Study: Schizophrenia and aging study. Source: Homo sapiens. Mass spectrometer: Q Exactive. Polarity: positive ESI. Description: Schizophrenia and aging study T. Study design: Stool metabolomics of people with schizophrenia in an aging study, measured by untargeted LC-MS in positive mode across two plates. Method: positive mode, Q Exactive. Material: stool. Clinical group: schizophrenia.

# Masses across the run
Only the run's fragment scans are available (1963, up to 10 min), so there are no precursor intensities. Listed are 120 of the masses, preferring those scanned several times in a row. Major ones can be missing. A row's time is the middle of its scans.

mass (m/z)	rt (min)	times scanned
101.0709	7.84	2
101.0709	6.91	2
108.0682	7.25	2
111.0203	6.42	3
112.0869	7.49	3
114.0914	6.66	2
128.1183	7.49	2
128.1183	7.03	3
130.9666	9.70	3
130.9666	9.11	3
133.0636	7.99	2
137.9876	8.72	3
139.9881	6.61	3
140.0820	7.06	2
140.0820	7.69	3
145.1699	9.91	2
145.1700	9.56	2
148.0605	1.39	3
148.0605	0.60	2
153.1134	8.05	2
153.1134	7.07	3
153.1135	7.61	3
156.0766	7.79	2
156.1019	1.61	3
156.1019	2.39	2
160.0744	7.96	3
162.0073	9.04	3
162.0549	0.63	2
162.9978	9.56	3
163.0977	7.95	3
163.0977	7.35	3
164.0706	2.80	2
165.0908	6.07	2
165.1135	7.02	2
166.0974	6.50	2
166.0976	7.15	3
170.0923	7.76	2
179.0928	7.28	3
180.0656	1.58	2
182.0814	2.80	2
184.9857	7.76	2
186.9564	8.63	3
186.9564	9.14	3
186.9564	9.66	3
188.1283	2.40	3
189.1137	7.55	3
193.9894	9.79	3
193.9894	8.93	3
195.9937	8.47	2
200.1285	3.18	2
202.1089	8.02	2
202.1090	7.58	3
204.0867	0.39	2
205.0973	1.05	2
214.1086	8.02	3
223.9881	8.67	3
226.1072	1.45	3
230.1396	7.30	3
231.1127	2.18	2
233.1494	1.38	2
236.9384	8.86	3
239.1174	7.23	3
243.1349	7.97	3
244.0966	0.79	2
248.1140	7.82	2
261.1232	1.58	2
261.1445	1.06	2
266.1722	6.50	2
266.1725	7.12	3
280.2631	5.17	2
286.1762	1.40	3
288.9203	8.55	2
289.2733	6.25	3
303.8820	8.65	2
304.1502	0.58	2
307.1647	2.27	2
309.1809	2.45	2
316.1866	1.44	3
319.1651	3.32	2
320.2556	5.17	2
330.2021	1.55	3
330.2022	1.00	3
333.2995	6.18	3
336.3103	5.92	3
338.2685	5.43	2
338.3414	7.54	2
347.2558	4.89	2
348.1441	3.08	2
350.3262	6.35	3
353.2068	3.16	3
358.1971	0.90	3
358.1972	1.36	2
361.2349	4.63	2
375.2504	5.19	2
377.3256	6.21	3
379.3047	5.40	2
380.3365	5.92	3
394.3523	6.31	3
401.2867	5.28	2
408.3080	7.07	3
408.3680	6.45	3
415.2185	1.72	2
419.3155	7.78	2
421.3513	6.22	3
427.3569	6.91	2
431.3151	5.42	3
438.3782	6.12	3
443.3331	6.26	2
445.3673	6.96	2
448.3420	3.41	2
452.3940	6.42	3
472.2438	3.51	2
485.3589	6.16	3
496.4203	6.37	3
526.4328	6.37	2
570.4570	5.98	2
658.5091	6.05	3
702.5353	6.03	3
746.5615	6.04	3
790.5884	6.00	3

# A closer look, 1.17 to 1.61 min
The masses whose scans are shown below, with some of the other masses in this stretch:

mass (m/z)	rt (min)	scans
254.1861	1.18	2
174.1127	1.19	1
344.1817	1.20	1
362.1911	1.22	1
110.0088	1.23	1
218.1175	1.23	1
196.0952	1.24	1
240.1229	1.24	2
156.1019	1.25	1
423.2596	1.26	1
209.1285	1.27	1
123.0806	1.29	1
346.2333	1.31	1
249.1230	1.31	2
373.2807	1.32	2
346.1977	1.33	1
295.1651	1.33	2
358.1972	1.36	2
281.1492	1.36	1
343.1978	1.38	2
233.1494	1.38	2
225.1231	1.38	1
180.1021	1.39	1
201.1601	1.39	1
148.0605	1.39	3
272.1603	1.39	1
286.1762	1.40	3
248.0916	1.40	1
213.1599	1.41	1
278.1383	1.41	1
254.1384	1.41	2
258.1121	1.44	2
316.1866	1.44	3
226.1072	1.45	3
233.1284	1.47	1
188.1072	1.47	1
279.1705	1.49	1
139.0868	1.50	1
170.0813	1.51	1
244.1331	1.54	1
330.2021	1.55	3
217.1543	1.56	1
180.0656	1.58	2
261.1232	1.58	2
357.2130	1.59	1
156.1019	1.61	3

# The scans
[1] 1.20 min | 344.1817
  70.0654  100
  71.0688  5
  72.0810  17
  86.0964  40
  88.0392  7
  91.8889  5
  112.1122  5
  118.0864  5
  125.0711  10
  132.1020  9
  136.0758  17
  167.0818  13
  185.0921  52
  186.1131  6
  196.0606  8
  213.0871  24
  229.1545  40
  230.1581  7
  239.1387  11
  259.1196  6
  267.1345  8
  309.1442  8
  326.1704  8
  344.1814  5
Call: [M+H]+ of C15H25N3O6; a weak lead is Asp-Pro-Ile, CCC(C)C(NC(=O)C1CCCN1C(=O)C(N)CC(=O)O)C(=O)O or something close to it.
Possible structures for C15H25N3O6 [M+H]+ (probability):
  Asp-Pro-Ile, CCC(C)C(NC(=O)C1CCCN1C(=O)C(N)CC(=O)O)C(=O)O 0.24
  Asp-Pro-Leu, CC(C)CC(NC(=O)C1CCCN1C(=O)C(N)CC(=O)O)C(=O)O 0.16
  not listed 0.60
Fragment ions:
  70.0654 = C4H8N+
  72.0810 = C4H10N+
  86.0964 = C5H12N+
  88.0392 = C3H6NO2+
  112.1122 = C7H14N+
  118.0864 = C5H12NO2+
  125.0711 = C6H9N2O+
  132.1020 = C6H14NO2+
  136.0758 = C8H10NO+
  167.0818 = C8H11N2O2+ (loss of C7H15NO4)
  185.0921 = C8H13N2O3+ (loss of C7H13NO3)
  186.1131 = C9H16NO3+ (loss of C6H10N2O3)
  196.0606 = C9H10NO4+ (loss of C6H16N2O2)
  213.0871 = C9H13N2O4+ (loss of C6H13NO2)
  229.1545 = C11H21N2O3+ (loss of C4H5NO3)
  239.1387 = C12H19N2O3+ (loss of C3H7NO3)
  267.1345 = C13H19N2O4+ (loss of C2H7NO2)
  309.1442 = C15H21N2O5+ (loss of H2O + NH3)
  326.1704 = C15H24N3O5+ (loss of H2O)
  344.1814 = C15H26N3O6+ (precursor)

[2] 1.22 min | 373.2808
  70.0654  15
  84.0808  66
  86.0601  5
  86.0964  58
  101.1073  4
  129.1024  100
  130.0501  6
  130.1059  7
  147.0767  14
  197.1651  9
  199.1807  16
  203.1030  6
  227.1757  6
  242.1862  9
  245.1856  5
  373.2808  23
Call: Likely formula C18H36N4O4 ([M+H]+, ion C18H37N4O4+). Class: Polypeptides.
Possible structures for C18H36N4O4 [M+H]+ (probability):
  Lys-Leu-Leu, CC(C)CC(NC(=O)C(CC(C)C)NC(=O)C(N)CCCCN)C(=O)O 0.08
  Lys-Leu-Ile, CCC(C)C(NC(=O)C(CC(C)C)NC(=O)C(N)CCCCN)C(=O)O 0.04
  Lys-Ile-Leu, CCC(C)C(NC(=O)C(N)CCCCN)C(=O)NC(CC(C)C)C(=O)O 0.04
  Lys-Ile-Ile, CCC(C)C(NC(=O)C(NC(=O)C(N)CCCCN)C(C)CC)C(=O)O 0.04
  not listed 0.80
Fragment ions:
  70.0654 = C4H8N+
  84.0808 = C5H10N+
  86.0601 = C4H8NO+
  86.0964 = C5H12N+
  101.1073 = C5H13N2+
  129.1024 = C6H13N2O+
  130.0501 = C5H8NO3+
  147.0767 = C5H11N2O3+
  197.1651 = C11H21N2O+ (loss of C7H16N2O3)
  199.1807 = C11H23N2O+ (loss of C7H14N2O3)
  203.1030 = C8H15N2O4+ (loss of C10H22N2)
  227.1757 = C12H23N2O2+ (loss of C6H14N2O2)
  242.1862 = C12H24N3O2+ (loss of C6H13NO2)
  245.1856 = C12H25N2O3+ (loss of C6H12N2O)
  373.2808 = C18H37N4O4+ (precursor)

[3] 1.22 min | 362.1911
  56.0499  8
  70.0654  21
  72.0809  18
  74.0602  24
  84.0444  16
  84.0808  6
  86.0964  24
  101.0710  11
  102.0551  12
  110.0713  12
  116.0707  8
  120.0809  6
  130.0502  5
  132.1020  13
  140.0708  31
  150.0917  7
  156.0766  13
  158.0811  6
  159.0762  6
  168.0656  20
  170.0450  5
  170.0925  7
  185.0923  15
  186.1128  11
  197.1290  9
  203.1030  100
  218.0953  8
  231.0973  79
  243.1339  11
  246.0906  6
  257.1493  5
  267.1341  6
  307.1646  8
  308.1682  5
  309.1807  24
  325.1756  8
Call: Likely formula C15H27N3O7 ([M+H]+, ion C15H28N3O7+). Class: Polypeptides.
Possible structures for C15H27N3O7 [M+H]+ (probability):
  Thr-Glu-Leu, CC(C)CC(NC(=O)C(CCC(=O)O)NC(=O)C(N)C(C)O)C(=O)O 0.25
  Thr-Glu-Ile, CCC(C)C(NC(=O)C(CCC(=O)O)NC(=O)C(N)C(C)O)C(=O)O 0.09
  not listed 0.66
Fragment ions:
  56.0499 = C3H6N+
  70.0654 = C4H8N+
  72.0809 = C4H10N+
  74.0602 = C3H8NO+
  84.0444 = C4H6NO+
  84.0808 = C5H10N+
  86.0964 = C5H12N+
  101.0710 = C4H9N2O+
  102.0551 = C4H8NO2+
  110.0713 = C5H8N3+
  116.0707 = C5H10NO2+
  120.0809 = C8H10N+
  130.0502 = C5H8NO3+
  132.1020 = C6H14NO2+
  140.0708 = C7H10NO2+
  150.0917 = C9H12NO+
  156.0766 = C6H10N3O2+
  158.0811 = C7H12NO3+
  159.0762 = C6H11N2O3+
  168.0656 = C8H10NO3+ (loss of C7H18N2O4)
  170.0450 = C7H8NO4+ (loss of C8H20N2O3)
  170.0925 = C7H12N3O2+ (loss of C8H16O5)
  185.0923 = C8H13N2O3+ (loss of C7H15NO4)
  186.1128 = C9H16NO3+ (loss of C6H12N2O4)
  197.1290 = C10H17N2O2+ (loss of C5H11NO5)
  203.1030 = C8H15N2O4+ (loss of C7H13NO3)
  231.0973 = C9H15N2O5+ (loss of C6H13NO2)
  243.1339 = C11H19N2O4+ (loss of C4H9NO3)
  257.1493 = C12H21N2O4+ (loss of C3H7NO3)
  267.1341 = C13H19N2O4+

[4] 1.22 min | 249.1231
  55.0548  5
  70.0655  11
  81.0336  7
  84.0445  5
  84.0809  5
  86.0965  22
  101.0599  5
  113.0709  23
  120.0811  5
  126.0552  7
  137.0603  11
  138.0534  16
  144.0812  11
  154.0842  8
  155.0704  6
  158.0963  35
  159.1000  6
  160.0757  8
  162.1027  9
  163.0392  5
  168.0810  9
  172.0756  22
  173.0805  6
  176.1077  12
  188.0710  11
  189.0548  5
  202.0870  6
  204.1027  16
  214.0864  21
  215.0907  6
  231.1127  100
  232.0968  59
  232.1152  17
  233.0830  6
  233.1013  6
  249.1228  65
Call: Ion formula C13H17N2O3+; adduct and structure open.
Fragment ions:
  55.0548 = C4H7+ (loss of C9H10N2O3)
  70.0655 = C4H8N+ (loss of C9H9NO3)
  81.0336 = C5H5O+ (loss of C8H12N2O2)
  84.0445 = C4H6NO+ (loss of C9H11NO2)
  84.0809 = C5H10N+ (loss of C8H7NO3)
  86.0965 = C5H12N+ (loss of C8H5NO3)
  101.0599 = C5H9O2+ (loss of C8H8N2O)
  113.0709 = C5H9N2O+ (loss of C8H8O2)
  120.0811 = C8H10N+ (loss of C5H7NO3)
  126.0552 = C6H8NO2+ (loss of C7H9NO)
  137.0603 = C8H9O2+ (loss of C5H8N2O)
  144.0812 = C10H10N+ (loss of C3H7NO3)
  155.0704 = C8H11O3+ (loss of C5H6N2)
  158.0963 = C11H12N+ (loss of C2H5NO3)
  160.0757 = C10H10NO+ (loss of C3H7NO2)
  163.0392 = C9H7O3+ (loss of C4H10N2)
  168.0810 = C12H10N+
  172.0756 = C11H10NO+ (loss of C2H7NO2)
  176.1077 = C11H14NO+ (loss of C2H3NO2)
  188.0710 = C11H10NO2+ (loss of C2H7NO)
  189.0548 = C11H9O3+ (loss of C2H8N2)
  202.0870 = C12H12NO2+ (loss of CH5NO)
  204.1027 = C12H14NO2+ (loss of CH3NO)
  214.0864 = C13H12NO2+ (loss of H2O + NH3)
  231.1127 = C13H15N2O2+ (loss of H2O)
  232.0968 = C13H14NO3+ (loss of NH3)
  249.1228 = C13H17N2O3+ (precursor)

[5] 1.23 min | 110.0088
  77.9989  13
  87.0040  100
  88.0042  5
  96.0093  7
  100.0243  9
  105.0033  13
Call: Probably not a sample metabolite as such: magnesium adduct ion, MgC3H4NO2+.

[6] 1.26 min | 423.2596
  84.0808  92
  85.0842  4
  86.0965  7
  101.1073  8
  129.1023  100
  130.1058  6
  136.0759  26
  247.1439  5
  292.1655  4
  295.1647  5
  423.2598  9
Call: Likely formula C21H34N4O5 ([M+H]+, ion C21H35N4O5+). Class: Polypeptides.
Fragment ions:
  84.0808 = C5H10N+
  86.0965 = C5H12N+
  101.1073 = C5H13N2+
  129.1023 = C6H13N2O+
  136.0759 = C8H10NO+
  247.1439 = C14H19N2O2+ (loss of C7H16N2O3)
  292.1655 = C15H22N3O3+ (loss of C6H13NO2)
  295.1647 = C15H23N2O4+ (loss of C6H12N2O)
  423.2598 = C21H35N4O5+ (precursor)

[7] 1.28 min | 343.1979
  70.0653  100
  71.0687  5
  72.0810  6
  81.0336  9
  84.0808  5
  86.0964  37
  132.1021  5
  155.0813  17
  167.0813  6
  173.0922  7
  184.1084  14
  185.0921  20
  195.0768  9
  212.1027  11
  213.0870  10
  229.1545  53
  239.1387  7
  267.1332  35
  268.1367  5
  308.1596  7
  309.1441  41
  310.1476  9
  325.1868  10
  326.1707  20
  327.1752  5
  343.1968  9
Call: [M+H]+ of C15H26N4O5; a weak lead is Asn-Pro-Ile, CCC(C)C(NC(=O)C1CCCN1C(=O)C(N)CC(N)=O)C(=O)O or something close to it.
Possible structures for C15H26N4O5 [M+H]+ (probability):
  Asn-Pro-Ile, CCC(C)C(NC(=O)C1CCCN1C(=O)C(N)CC(N)=O)C(=O)O 0.14
  Asn-Pro-Leu, CC(C)CC(NC(=O)C1CCCN1C(=O)C(N)CC(N)=O)C(=O)O 0.08
  not listed 0.78
Fragment ions:
  70.0653 = C4H8N+
  72.0810 = C4H10N+
  81.0336 = C5H5O+
  84.0808 = C5H10N+
  86.0964 = C5H12N+
  132.1021 = C6H14NO2+
  155.0813 = C7H11N2O2+ (loss of C8H16N2O3)
  167.0813 = C8H11N2O2+ (loss of C7H16N2O3)
  173.0922 = C7H13N2O3+ (loss of C8H14N2O2)
  184.1084 = C8H14N3O2+ (loss of C7H13NO3)
  185.0921 = C8H13N2O3+ (loss of C7H14N2O2)
  195.0768 = C9H11N2O3+ (loss of C6H16N2O2)
  212.1027 = C9H14N3O3+ (loss of C6H13NO2)
  213.0870 = C9H13N2O4+ (loss of C6H14N2O)
  229.1545 = C11H21N2O3+ (loss of C4H6N2O2)
  239.1387 = C12H19N2O3+ (loss of C3H8N2O2)
  267.1332 = C13H19N2O4+ (loss of C2H8N2O)
  308.1596 = C15H22N3O4+ (loss of H2O + NH3)
  325.1868 = C15H25N4O4+ (loss of H2O)
  326.1707 = C15H24N3O5+ (loss of NH3)
  343.1968 = C15H27N4O5+ (precursor)

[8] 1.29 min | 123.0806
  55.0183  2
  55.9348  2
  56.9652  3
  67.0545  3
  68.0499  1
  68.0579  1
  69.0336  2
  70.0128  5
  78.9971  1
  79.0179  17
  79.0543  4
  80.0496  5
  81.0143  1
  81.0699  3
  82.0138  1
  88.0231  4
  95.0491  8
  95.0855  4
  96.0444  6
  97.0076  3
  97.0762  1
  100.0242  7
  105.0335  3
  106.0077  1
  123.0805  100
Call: Likely formula C8H10O ([M+H]+, ion C8H11O+).
Possible structures for C8H10O [M+H]+ (probability):
  1-Phenylethanol, CC(O)c1ccccc1 0.12
  2-Phenylethanol, OCCc1ccccc1 0.05
  2-Methylbenzyl alcohol, Cc1ccccc1CO 0.05
  not listed 0.78
Fragment ions:
  55.0183 = C3H3O+ (loss of C5H8)
  67.0545 = C5H7+ (loss of C3H4O)
  69.0336 = C4H5O+ (loss of C4H6)
  79.0179 = C5H3O+ (loss of C3H8)
  79.0543 = C6H7+ (loss of C2H4O)
  81.0699 = C6H9+ (loss of C2H2O)
  95.0491 = C6H7O+ (loss of C2H4)
  95.0855 = C7H11+ (loss of CO)
  123.0805 = C8H11O+ (precursor)

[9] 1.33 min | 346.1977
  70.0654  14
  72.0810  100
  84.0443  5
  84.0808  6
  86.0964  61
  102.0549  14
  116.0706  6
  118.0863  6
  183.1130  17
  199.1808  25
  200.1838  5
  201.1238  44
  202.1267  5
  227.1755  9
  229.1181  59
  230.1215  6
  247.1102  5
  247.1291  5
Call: Likely formula C15H27N3O6 ([M+H]+, ion C15H28N3O6+).
Fragment ions:
  70.0654 = C4H8N+
  72.0810 = C4H10N+
  84.0443 = C4H6NO+
  84.0808 = C5H10N+
  86.0964 = C5H12N+
  102.0549 = C4H8NO2+
  116.0706 = C5H10NO2+
  118.0863 = C5H12NO2+
  183.1130 = C9H15N2O2+ (loss of C6H13NO4)
  199.1808 = C11H23N2O+ (loss of C4H5NO5)
  201.1238 = C9H17N2O3+ (loss of C6H11NO3)
  227.1755 = C12H23N2O2+ (loss of C3H5NO4)
  229.1181 = C10H17N2O4+ (loss of C5H11NO2)
  247.1291 = C10H19N2O5+ (loss of C5H9NO)

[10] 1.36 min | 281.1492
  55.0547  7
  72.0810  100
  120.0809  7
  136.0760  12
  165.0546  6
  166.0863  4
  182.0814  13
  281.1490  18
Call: Formula C14H20N2O4, ion [M+H]+. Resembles Val-Tyr (CC(C)C(N)C(=O)NC(Cc1ccc(O)cc1)C(=O)O) but not peak for peak; possibly an isomer. Class: Organic acids and derivatives / Carboxylic acids and derivatives.
Fragment ions:
  55.0547 = C4H7+
  72.0810 = C4H10N+
  136.0760 = C8H10NO+ (loss of C6H11NO3)
  165.0546 = C9H9O3+ (loss of C5H12N2O)
  182.0814 = C9H12NO3+ (loss of C5H9NO)
  281.1490 = C14H21N2O4+ (precursor)

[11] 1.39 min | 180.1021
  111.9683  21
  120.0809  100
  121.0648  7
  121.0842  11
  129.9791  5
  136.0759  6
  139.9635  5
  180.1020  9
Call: Methyl l-phenylalaninate, COC(=O)C(N)Cc1ccccc1 or a close isomer (C10H13NO2, [M+H]+). Class: Carboxylic acids and derivatives.
Possible structures for C10H13NO2 [M+H]+ (probability):
  Methyl l-phenylalaninate, COC(=O)C(N)Cc1ccccc1 0.49
  not listed 0.51
Fragment ions:
  120.0809 = C8H10N+ (loss of C2H4O2)
  121.0648 = C8H9O+ (loss of C2H5NO)
  136.0759 = C8H10NO+ (loss of C2H4O)
  180.1020 = C10H14NO2+ (precursor)

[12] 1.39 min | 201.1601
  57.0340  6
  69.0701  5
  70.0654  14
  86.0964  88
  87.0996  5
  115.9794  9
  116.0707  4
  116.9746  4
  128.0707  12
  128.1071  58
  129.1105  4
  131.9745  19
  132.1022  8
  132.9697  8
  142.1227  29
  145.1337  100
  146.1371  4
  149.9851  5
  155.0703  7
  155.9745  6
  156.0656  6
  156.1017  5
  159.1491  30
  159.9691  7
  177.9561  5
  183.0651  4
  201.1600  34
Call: Level 3: C10H20N2O2 | [M+H]+ | CCC(=O)NCCCCCNC(C)=O or isomer.
Fragment ions:
  57.0340 = C3H5O+ (loss of C7H16N2O)
  69.0701 = C5H9+ (loss of C5H12N2O2)
  70.0654 = C4H8N+ (loss of C6H13NO2)
  86.0964 = C5H12N+ (loss of C5H9NO2)
  116.0707 = C5H10NO2+ (loss of C5H11N)
  128.1071 = C7H14NO+ (loss of C3H7NO)
  142.1227 = C8H16NO+ (loss of C2H5NO)
  145.1337 = C7H17N2O+ (loss of C3H4O)
  159.1491 = C8H19N2O+ (loss of C2H2O)
  201.1600 = C10H21N2O2+ (precursor)

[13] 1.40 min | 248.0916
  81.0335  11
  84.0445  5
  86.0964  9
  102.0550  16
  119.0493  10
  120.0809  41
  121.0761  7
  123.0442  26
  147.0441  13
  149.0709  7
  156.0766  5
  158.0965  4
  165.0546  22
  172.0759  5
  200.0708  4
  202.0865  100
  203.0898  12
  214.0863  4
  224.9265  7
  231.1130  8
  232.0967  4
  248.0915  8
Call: Likely formula C13H13NO4 ([M+H]+, ion C13H14NO4+).
Possible structures for C13H13NO4 [M+H]+ (probability):
  2-(but-2-ynoylamino)-3-(4-hydroxyphenyl)propanoic acid, CC#CC(=O)NC(Cc1ccc(O)cc1)C(=O)O 0.38
  not listed 0.62
Fragment ions:
  81.0335 = C5H5O+ (loss of C8H9NO3)
  84.0445 = C4H6NO+ (loss of C9H8O3)
  102.0550 = C4H8NO2+ (loss of C9H6O2)
  119.0493 = C8H7O+ (loss of C5H7NO3)
  120.0809 = C8H10N+ (loss of C5H4O4)
  123.0442 = C7H7O2+ (loss of C6H7NO2)
  147.0441 = C9H7O2+ (loss of C4H7NO2)
  158.0965 = C11H12N+ (loss of C2H2O4)
  165.0546 = C9H9O3+ (loss of C4H5NO)
  172.0759 = C11H10NO+ (loss of C2H4O3)
  200.0708 = C12H10NO2+ (loss of CH4O2)
  202.0865 = C12H12NO2+ (loss of CH2O2)
  248.0915 = C13H14NO4+ (precursor)

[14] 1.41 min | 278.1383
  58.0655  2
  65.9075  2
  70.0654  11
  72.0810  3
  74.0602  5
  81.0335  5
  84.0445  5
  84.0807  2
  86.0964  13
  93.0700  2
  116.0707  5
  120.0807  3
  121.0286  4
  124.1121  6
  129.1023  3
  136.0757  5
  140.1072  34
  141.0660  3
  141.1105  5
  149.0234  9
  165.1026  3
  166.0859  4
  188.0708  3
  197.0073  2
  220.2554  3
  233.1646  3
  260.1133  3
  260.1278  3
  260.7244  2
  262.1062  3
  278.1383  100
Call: Likely formula C15H19NO4 ([M+H]+, ion C15H20NO4+).
Fragment ions:
  58.0655 = C3H8N+
  70.0654 = C4H8N+
  72.0810 = C4H10N+
  74.0602 = C3H8NO+
  81.0335 = C5H5O+ (loss of C10H15NO3)
  84.0445 = C4H6NO+ (loss of C11H14O3)
  84.0807 = C5H10N+ (loss of C10H10O4)
  86.0964 = C5H12N+ (loss of C10H8O4)
  93.0700 = C7H9+ (loss of C8H11NO4)
  116.0707 = C5H10NO2+ (loss of C10H10O2)
  120.0807 = C8H10N+ (loss of C7H10O4)
  121.0286 = C7H5O2+ (loss of C8H15NO2)
  124.1121 = C8H14N+ (loss of C7H6O4)
  136.0757 = C8H10NO+ (loss of C7H10O3)
  140.1072 = C8H14NO+ (loss of C7H6O3)
  149.0234 = C8H5O3+ (loss of C7H15NO)
  166.0859 = C9H12NO2+ (loss of C6H8O2)
  188.0708 = C11H10NO2+ (loss of C4H10O2)
  260.1278 = C15H18NO3+ (loss of H2O)
  278.1383 = C15H20NO4+ (precursor)

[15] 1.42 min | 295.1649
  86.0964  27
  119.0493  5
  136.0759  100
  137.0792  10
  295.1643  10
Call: Appears at about the same time as scan 14, and together they fit one molecule, C15H19NO4, as [M+H]+ there and [M+NH4]+ here. Without that clue: Likely Ile-Tyr, CCC(C)C(N)C(=O)NC(Cc1ccc(O)cc1)C(=O)O or a close isomer (C15H22N2O4, [M+H]+). Class: Carboxylic acids and derivatives.
Fragment ions:
  86.0964 = C5H12N+
  119.0493 = C8H7O+ (loss of C7H16N2O3)
  136.0759 = C8H10NO+ (loss of C7H13NO3)
  295.1643 = C15H23N2O4+ (precursor)

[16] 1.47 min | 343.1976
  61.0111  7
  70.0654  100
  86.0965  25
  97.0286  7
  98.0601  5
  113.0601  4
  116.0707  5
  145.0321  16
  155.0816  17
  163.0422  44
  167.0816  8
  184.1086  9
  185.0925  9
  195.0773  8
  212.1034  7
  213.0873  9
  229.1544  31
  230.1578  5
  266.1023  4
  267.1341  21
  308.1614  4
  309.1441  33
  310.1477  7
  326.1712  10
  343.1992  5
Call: Likely formula C15H26N4O5 ([M+H]+, ion C15H27N4O5+).
Fragment ions:
  70.0654 = C4H8N+
  86.0965 = C5H12N+
  97.0286 = C5H5O2+
  98.0601 = C5H8NO+
  113.0601 = C6H9O2+
  116.0707 = C5H10NO2+
  155.0816 = C7H11N2O2+ (loss of C8H16N2O3)
  167.0816 = C8H11N2O2+ (loss of C7H16N2O3)
  184.1086 = C8H14N3O2+ (loss of C7H13NO3)
  185.0925 = C8H13N2O3+ (loss of C7H14N2O2)
  195.0773 = C9H11N2O3+ (loss of C6H16N2O2)
  212.1034 = C9H14N3O3+ (loss of C6H13NO2)
  213.0873 = C9H13N2O4+ (loss of C6H14N2O)
  229.1544 = C11H21N2O3+ (loss of C4H6N2O2)
  267.1341 = C13H19N2O4+ (loss of C2H8N2O)
  308.1614 = C15H22N3O4+ (loss of H2O + NH3)
  326.1712 = C15H24N3O5+ (loss of NH3)
  343.1992 = C15H27N4O5+ (precursor)

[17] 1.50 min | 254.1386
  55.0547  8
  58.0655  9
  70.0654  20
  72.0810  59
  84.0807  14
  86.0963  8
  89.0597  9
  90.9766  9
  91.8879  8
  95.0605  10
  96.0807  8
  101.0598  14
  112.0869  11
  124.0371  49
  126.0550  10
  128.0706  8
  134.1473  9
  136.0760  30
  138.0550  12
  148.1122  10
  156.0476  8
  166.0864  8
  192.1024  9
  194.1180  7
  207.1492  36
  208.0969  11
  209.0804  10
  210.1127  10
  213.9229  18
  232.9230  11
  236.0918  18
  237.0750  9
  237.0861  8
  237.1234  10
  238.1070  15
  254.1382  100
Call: Ion formula probably C13H20NO4+.
Fragment ions:
  55.0547 = C4H7+ (loss of C9H13NO4)
  58.0655 = C3H8N+ (loss of C10H12O4)
  70.0654 = C4H8N+ (loss of C9H12O4)
  72.0810 = C4H10N+ (loss of C9H10O4)
  84.0807 = C5H10N+ (loss of C8H10O4)
  86.0963 = C5H12N+ (loss of C8H8O4)
  89.0597 = C4H9O2+ (loss of C9H11NO2)
  96.0807 = C6H10N+ (loss of C7H10O4)
  101.0598 = C5H9O2+ (loss of C8H11NO2)
  126.0550 = C6H8NO2+ (loss of C7H12O2)
  128.0706 = C6H10NO2+ (loss of C7H10O2)
  136.0760 = C8H10NO+ (loss of C5H10O3)
  138.0550 = C7H8NO2+ (loss of C6H12O2)
  148.1122 = C10H14N+ (loss of C3H6O4)
  166.0864 = C9H12NO2+ (loss of C4H8O2)
  192.1024 = C11H14NO2+ (loss of C2H6O2)
  194.1180 = C11H16NO2+ (loss of C2H4O2)
  208.0969 = C11H14NO3+ (loss of C2H6O)
  209.0804 = C11H13O4+ (loss of C2H7N)
  210.1127 = C11H16NO3+ (loss of C2H4O)
  238.1070 = C12H16NO4+ (loss of CH4)
  254.1382 = C13H20NO4+ (precursor)

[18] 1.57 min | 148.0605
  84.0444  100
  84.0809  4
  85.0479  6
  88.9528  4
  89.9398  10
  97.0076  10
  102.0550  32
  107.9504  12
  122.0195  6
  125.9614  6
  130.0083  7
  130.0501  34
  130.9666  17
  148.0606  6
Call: [M+H]+ of C5H9NO4; a weak lead is glutamic acid, NC(CCC(=O)O)C(=O)O or something close to it. Class: Carboxylic acids and derivatives.
Possible structures for C5H9NO4 [M+H]+ (probability):
  glutamic acid, NC(CCC(=O)O)C(=O)O 0.47
  not listed 0.53
Fragment ions:
  84.0444 = C4H6NO+ (loss of CH2O2 + H2O)
  102.0550 = C4H8NO2+ (loss of CH2O2)
  130.0501 = C5H8NO3+ (loss of H2O)
  148.0606 = C5H10NO4+ (precursor)

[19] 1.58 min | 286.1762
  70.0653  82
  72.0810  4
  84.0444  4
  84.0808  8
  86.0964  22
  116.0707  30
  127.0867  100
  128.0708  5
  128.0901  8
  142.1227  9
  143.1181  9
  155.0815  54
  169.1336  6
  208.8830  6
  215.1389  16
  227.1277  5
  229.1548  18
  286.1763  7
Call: Likely formula C13H23N3O4 ([M+H]+, ion C13H24N3O4+). Class: Polypeptides.
Fragment ions:
  70.0653 = C4H8N+
  72.0810 = C4H10N+
  84.0444 = C4H6NO+
  84.0808 = C5H10N+
  86.0964 = C5H12N+
  116.0707 = C5H10NO2+ (loss of C8H14N2O2)
  127.0867 = C6H11N2O+ (loss of C7H13NO3)
  128.0708 = C6H10NO2+ (loss of C7H14N2O2)
  142.1227 = C8H16NO+ (loss of C5H8N2O3)
  143.1181 = C7H15N2O+ (loss of C6H9NO3)
  155.0815 = C7H11N2O2+ (loss of C6H13NO2)
  169.1336 = C9H17N2O+ (loss of C4H7NO3)
  215.1389 = C10H19N2O3+ (loss of C3H5NO)
  227.1277 = C12H19O4+ (loss of CH5N3)
  229.1548 = C11H21N2O3+ (loss of C2H3NO)
  286.1763 = C13H24N3O4+ (precursor)

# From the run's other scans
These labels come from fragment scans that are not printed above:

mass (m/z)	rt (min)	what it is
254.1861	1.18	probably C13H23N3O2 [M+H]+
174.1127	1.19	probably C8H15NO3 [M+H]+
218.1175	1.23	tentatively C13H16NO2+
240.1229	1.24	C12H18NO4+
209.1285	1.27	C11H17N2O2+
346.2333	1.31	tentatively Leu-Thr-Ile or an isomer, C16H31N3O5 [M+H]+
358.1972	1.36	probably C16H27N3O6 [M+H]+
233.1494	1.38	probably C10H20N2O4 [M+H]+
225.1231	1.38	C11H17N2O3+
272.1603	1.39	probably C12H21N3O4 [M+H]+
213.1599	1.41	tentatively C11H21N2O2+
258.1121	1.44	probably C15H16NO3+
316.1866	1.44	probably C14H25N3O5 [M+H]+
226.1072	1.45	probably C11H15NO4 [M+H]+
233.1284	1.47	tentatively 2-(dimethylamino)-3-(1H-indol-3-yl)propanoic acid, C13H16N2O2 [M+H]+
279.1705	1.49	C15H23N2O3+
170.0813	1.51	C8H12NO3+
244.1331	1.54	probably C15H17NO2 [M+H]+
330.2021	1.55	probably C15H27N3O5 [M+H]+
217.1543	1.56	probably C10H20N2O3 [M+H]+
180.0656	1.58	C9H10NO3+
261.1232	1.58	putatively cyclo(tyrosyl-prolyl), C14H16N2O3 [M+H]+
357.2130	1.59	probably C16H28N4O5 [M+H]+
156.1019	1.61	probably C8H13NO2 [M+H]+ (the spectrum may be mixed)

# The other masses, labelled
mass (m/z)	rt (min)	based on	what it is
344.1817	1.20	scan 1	tentatively Asp-Pro-Ile or an isomer, C15H25N3O6 [M+H]+
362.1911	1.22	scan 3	probably C15H27N3O7 [M+H]+
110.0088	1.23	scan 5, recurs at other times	probably a magnesium adduct ion (perhaps background, or a peak's tail)
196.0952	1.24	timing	probably [M+Na]+ of the molecule that gives 174.1127 (C8H15NO3)
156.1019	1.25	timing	probably [M+H-H2O]+ of the molecule that gives 174.1127 (C8H15NO3)
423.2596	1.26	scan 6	probably C21H34N4O5 [M+H]+
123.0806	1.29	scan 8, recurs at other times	probably C8H10O [M+H]+ (perhaps background, or a peak's tail)
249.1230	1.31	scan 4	C13H17N2O3+
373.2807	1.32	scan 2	probably C18H36N4O4 [M+H]+
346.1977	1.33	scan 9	probably C15H27N3O6 [M+H]+
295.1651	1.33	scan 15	likely Ile-Tyr or an isomer, C15H22N2O4 [M+H]+
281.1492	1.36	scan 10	tentatively Val-Tyr or an isomer, C14H20N2O4 [M+H]+
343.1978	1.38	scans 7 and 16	tentatively Asn-Pro-Ile or an isomer, C15H26N4O5 [M+H]+
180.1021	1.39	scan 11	Methyl l-phenylalaninate or an isomer, C10H13NO2 [M+H]+
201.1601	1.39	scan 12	tentatively CCC(=O)NCCCCCNC(C)=O or an isomer, C10H20N2O2 [M+H]+
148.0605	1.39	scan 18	tentatively glutamic acid or an isomer, C5H9NO4 [M+H]+
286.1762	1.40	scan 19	probably C13H23N3O4 [M+H]+
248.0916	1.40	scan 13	probably C13H13NO4 [M+H]+
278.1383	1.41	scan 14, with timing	probably [M+H-NH3]+ of the molecule that gives 295.1651 (likely Ile-Tyr or an isomer)
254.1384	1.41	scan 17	tentatively C13H20NO4+
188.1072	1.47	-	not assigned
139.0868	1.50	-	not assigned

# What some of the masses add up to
- At 1.19 min, 3 masses probably come from one molecule, C8H15NO3: 174.1127 [M+H]+, 196.0952 [M+Na]+ and 156.1019 [M+H-H2O]+.
- At 1.33 min, 2 masses probably come from one molecule, likely Ile-Tyr or an isomer (C15H22N2O4): 295.1651 [M+H]+ and 278.1383 [M+H-NH3]+.